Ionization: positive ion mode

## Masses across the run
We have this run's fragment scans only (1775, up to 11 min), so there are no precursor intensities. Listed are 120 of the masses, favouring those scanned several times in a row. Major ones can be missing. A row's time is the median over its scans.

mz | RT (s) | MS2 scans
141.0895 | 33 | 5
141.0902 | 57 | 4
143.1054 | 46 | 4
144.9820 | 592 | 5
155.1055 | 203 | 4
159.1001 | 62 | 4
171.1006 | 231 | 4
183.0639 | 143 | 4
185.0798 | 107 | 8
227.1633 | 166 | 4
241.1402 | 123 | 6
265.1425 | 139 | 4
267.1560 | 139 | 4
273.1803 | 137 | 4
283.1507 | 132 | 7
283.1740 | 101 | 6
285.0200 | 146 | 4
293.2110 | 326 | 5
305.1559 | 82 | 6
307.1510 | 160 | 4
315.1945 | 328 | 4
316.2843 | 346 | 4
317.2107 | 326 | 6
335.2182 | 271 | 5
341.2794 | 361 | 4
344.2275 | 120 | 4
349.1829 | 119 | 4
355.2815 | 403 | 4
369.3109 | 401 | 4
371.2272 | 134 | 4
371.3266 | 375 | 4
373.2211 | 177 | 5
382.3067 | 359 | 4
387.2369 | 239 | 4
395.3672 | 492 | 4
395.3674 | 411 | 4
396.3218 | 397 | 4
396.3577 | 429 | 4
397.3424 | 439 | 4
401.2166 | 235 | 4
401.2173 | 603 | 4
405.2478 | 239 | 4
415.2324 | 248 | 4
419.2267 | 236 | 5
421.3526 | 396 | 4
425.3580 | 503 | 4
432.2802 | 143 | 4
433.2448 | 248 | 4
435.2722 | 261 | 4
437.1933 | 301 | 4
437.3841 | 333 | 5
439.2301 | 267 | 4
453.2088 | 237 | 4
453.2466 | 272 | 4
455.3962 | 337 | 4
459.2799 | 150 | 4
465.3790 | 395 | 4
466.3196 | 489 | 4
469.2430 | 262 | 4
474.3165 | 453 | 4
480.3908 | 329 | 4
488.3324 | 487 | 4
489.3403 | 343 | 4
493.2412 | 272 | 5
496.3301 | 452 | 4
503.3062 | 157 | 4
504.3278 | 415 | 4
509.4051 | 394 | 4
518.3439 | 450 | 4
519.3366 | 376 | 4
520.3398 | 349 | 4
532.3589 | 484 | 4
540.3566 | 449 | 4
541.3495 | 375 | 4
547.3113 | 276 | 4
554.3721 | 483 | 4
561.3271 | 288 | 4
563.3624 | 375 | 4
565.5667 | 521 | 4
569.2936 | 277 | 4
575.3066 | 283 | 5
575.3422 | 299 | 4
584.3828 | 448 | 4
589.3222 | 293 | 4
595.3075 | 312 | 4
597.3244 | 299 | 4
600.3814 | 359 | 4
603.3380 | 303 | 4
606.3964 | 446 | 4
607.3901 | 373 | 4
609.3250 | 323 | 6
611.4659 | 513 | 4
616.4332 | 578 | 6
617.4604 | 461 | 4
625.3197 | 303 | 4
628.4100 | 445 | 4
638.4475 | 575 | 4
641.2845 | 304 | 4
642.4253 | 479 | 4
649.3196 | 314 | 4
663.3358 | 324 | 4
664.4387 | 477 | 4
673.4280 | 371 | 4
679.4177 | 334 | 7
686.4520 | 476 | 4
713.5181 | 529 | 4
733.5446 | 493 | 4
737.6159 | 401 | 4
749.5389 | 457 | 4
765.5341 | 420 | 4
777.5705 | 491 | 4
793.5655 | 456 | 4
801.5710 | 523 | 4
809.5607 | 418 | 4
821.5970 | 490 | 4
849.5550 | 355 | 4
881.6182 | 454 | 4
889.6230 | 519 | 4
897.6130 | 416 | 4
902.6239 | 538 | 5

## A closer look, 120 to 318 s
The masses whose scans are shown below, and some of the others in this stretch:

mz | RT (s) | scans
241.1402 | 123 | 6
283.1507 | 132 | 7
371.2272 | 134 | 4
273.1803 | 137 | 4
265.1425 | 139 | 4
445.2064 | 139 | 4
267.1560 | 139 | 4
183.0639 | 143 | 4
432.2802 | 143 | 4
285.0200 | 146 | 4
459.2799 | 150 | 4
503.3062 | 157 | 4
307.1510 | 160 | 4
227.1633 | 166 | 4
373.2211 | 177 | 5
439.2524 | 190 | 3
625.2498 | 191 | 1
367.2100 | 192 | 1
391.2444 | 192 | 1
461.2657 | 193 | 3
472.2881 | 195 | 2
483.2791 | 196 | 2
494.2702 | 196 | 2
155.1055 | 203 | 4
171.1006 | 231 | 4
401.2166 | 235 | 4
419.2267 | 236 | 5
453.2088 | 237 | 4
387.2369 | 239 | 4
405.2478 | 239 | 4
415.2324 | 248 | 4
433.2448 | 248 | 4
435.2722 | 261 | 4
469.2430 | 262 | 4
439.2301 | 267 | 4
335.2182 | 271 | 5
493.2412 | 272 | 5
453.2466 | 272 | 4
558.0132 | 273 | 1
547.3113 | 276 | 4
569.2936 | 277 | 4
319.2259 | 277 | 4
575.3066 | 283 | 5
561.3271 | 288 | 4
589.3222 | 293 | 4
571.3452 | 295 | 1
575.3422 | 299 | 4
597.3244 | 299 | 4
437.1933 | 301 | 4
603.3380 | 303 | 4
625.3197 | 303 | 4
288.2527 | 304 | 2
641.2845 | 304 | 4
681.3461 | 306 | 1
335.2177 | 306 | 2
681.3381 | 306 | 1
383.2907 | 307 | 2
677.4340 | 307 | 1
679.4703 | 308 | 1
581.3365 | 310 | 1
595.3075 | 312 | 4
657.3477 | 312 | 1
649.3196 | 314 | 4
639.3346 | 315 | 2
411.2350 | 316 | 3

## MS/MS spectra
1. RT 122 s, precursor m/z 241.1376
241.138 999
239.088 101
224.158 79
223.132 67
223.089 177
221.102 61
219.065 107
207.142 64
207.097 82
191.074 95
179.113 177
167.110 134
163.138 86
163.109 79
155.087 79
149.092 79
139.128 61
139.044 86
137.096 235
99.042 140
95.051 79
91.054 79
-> Low-mass fragments fit 137.096 C9H13O+, 91.054 C7H7+. No formula scored well. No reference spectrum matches.

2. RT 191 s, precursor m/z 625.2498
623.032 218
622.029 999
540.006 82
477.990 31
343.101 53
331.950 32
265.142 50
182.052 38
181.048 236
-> Ion formula probably C30H41O14+. Some main peaks are unassigned, so the spectrum may be mixed.

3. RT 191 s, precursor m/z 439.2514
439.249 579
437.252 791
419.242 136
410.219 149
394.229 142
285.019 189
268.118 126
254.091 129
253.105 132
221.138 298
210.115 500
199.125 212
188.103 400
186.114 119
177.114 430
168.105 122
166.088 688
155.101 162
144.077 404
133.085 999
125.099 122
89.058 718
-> Losses from the precursor: HF to 419.242, CH3NO to 394.229. No formula scored well. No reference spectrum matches.

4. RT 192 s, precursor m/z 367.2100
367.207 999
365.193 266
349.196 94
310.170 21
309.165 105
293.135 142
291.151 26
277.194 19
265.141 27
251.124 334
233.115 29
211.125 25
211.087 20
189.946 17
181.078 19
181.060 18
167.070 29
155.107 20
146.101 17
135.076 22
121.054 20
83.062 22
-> Ion formula C18H32NaO6+; adduct and structure open. This scan alone may not settle the call. Confidence 0.90.
Assigned peaks: 135.076: C7H12NaO+; 167.070: C9H11O3+; 251.124: C12H20NaO4+; 265.141: C13H22NaO4+; 293.135: C14H22NaO5+; 309.165: C15H26NaO5+; 349.196: C18H30NaO5+; 367.207: precursor

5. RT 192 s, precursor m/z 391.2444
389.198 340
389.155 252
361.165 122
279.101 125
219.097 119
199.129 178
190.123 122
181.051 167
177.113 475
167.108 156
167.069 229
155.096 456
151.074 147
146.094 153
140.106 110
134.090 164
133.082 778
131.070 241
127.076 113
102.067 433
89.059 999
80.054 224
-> Low-mass fragments fit 131.070 C6H11O3+, 89.059 C4H9O2+. No formula scored well. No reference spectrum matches.

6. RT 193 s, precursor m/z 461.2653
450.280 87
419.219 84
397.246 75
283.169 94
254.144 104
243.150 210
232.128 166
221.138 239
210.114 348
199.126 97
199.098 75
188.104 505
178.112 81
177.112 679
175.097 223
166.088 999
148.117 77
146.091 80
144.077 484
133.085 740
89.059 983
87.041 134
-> Low-mass fragments fit 146.091 C5H12N3O2+, 89.059 C4H9O2+. No formula scored well. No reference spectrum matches.

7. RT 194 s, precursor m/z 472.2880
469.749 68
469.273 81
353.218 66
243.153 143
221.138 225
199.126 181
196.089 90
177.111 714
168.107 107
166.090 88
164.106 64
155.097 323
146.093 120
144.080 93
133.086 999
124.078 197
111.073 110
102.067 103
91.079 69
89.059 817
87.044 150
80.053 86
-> Ion formula probably C24H42NO8+. This scan alone may not settle the call. Confidence 0.67.
Assigned peaks: 87.044: C4H7O2+; 89.059: C4H9O2+; 133.086: C6H13O3+; 144.080: C10H10N+; 164.106: C10H14NO+; 221.138: C10H21O5+

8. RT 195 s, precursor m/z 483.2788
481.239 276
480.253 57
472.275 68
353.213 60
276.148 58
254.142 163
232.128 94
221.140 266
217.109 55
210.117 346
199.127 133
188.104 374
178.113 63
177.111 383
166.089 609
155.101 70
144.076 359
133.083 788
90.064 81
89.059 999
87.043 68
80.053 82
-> Low-mass fragments fit 144.076 C5H10N3O2+, 89.059 C4H9O2+, 87.043 C4H7O2+. No formula scored well. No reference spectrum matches.

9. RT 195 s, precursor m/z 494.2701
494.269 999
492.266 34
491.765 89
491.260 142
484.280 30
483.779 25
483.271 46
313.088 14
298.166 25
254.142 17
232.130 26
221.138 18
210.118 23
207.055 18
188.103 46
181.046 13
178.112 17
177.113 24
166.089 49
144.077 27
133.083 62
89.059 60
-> Ion formula probably C24H41NNaO8+. This ion alone may not settle the call.

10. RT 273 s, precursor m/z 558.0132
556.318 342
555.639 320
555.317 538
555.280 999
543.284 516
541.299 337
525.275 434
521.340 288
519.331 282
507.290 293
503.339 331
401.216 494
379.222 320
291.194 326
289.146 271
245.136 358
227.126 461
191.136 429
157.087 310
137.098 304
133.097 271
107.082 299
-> Low-mass fragments fit 133.097 C5H13N2O2+. No formula scored well. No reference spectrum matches.

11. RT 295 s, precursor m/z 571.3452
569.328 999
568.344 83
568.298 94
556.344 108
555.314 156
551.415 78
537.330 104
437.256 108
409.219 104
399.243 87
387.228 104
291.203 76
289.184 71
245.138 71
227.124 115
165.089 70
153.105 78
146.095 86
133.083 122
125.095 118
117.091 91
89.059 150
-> Low-mass fragments fit 146.095 C10H12N+, 117.091 C6H13O2+, 89.059 C4H9O2+. No formula scored well. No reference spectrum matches.

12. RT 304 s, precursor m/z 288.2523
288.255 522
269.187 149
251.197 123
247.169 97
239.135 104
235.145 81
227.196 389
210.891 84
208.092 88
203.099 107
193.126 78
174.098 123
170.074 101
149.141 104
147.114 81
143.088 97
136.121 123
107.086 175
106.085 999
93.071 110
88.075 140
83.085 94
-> Low-mass fragments fit 88.075 C4H10NO+, 83.085 C6H11+. No formula scored well. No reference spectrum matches.

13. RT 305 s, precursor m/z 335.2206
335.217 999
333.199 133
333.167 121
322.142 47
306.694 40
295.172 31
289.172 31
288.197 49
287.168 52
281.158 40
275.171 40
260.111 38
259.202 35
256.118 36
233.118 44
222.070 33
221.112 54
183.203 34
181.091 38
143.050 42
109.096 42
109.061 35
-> No formula scored well. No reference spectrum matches.

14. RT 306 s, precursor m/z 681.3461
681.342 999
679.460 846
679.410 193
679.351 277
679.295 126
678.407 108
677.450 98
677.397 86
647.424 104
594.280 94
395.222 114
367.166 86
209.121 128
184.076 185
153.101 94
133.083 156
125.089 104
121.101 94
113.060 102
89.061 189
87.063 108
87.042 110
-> Low-mass fragments fit 121.101 C9H13+, 113.060 C6H9O2+. No formula scored well. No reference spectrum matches.

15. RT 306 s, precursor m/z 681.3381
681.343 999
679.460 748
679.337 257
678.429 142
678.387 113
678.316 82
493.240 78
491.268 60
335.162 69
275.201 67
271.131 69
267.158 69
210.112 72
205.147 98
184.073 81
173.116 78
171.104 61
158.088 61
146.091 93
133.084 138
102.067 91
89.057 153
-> Low-mass fragments fit 146.091 C5H12N3O2+. No formula scored well. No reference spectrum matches.

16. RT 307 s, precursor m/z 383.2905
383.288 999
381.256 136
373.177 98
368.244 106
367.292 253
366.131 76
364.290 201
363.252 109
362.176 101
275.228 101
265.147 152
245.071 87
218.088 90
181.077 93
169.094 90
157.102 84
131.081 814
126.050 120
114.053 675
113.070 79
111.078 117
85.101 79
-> Ion formula probably C21H39N2O4+.

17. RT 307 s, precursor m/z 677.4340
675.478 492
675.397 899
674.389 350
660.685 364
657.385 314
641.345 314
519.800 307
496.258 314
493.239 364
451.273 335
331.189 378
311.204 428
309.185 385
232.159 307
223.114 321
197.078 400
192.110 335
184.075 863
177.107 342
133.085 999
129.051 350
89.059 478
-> Low-mass fragments fit 133.085 C6H13O3+, 89.059 C4H9O2+. No formula scored well. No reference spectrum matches.

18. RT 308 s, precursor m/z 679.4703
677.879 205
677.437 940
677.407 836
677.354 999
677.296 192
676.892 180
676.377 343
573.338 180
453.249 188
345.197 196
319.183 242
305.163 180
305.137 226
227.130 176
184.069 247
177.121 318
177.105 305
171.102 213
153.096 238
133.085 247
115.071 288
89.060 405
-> Low-mass fragments fit 133.085 C6H13O3+. No formula scored well. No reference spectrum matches.

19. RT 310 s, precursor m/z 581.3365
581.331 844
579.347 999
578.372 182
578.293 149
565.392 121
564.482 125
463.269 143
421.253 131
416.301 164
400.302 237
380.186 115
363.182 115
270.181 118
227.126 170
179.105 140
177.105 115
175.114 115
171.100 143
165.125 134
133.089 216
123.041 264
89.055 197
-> No formula scored well. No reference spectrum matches.

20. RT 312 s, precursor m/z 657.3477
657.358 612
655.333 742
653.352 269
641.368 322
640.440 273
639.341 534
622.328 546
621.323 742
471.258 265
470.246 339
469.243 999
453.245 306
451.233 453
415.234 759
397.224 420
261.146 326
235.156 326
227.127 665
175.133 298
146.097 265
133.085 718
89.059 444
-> Losses from the precursor: 2 H2O to 621.323. Low-mass fragments fit 133.085 C6H13O3+, 89.059 C4H9O2+. No formula scored well. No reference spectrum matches.

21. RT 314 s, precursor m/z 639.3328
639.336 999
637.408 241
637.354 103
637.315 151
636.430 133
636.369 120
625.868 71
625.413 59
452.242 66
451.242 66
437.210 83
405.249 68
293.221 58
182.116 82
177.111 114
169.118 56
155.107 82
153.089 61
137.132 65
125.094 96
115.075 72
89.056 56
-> Low-mass fragments fit 137.132 C10H17+, 115.075 C6H11O2+. No formula scored well. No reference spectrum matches.

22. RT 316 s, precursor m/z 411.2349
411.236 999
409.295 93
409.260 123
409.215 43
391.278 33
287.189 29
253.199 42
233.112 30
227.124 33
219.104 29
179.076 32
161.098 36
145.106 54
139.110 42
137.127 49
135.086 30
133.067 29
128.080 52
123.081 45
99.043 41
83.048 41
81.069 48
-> Ion formula C20H36NaO7+; adduct and structure open. This ion alone may not settle the call.

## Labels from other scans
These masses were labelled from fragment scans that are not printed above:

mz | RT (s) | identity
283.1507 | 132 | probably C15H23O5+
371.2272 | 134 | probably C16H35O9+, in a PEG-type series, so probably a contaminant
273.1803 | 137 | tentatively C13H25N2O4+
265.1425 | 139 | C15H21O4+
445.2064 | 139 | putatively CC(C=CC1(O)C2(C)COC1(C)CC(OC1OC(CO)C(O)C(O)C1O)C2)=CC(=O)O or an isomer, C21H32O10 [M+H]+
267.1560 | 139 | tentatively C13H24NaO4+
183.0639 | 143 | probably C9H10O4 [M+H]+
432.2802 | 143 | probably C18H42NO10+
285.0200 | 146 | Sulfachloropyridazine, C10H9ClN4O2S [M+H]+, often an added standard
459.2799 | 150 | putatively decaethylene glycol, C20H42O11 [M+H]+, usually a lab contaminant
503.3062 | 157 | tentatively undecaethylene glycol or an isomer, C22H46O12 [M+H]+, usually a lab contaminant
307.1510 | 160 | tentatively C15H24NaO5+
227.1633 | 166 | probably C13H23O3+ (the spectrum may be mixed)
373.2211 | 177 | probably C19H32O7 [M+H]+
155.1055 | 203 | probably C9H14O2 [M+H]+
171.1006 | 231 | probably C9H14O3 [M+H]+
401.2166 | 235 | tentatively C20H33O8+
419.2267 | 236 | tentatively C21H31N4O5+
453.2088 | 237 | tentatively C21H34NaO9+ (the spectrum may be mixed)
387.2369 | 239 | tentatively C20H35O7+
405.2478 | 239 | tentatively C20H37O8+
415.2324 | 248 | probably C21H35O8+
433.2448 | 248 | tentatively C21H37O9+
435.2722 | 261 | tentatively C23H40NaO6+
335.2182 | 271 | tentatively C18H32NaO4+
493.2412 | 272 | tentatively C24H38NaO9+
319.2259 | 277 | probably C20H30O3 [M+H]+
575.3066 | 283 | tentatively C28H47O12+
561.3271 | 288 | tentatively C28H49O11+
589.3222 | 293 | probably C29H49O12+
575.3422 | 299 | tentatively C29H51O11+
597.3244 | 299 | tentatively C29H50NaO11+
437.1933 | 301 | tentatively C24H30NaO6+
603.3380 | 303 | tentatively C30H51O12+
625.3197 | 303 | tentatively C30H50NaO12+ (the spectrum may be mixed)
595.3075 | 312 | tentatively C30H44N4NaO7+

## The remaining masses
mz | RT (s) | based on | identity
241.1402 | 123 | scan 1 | unlabelled
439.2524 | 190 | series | likely a PEG-type polymer or detergent, in a series 44.026 Da apart in neutral mass
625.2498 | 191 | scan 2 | tentatively C30H41O14+ (the spectrum may be mixed)
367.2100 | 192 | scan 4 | probably C18H32NaO6+
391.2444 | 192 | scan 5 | unlabelled
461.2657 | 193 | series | likely a PEG-type polymer or detergent, in a series 44.026 Da apart in neutral mass
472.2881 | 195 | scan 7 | tentatively C24H42NO8+, in a PEG-type series, so probably a contaminant
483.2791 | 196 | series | likely a PEG-type polymer or detergent, in a series 44.026 Da apart in neutral mass
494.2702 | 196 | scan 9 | tentatively C24H41NNaO8+, in a PEG-type series, so probably a contaminant
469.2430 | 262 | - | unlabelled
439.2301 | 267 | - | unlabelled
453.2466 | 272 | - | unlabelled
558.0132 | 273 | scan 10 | unlabelled
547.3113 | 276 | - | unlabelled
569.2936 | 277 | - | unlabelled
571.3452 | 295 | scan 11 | unlabelled
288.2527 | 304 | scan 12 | unlabelled
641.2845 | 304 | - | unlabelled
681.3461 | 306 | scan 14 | unlabelled
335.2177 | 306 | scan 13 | unlabelled
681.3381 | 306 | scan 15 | unlabelled
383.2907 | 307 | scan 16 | tentatively C21H39N2O4+
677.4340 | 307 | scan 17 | unlabelled
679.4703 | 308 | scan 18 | unlabelled
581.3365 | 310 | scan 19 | unlabelled
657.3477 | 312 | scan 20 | unlabelled
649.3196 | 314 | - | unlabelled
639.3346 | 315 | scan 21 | unlabelled
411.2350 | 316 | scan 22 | probably C20H36NaO7+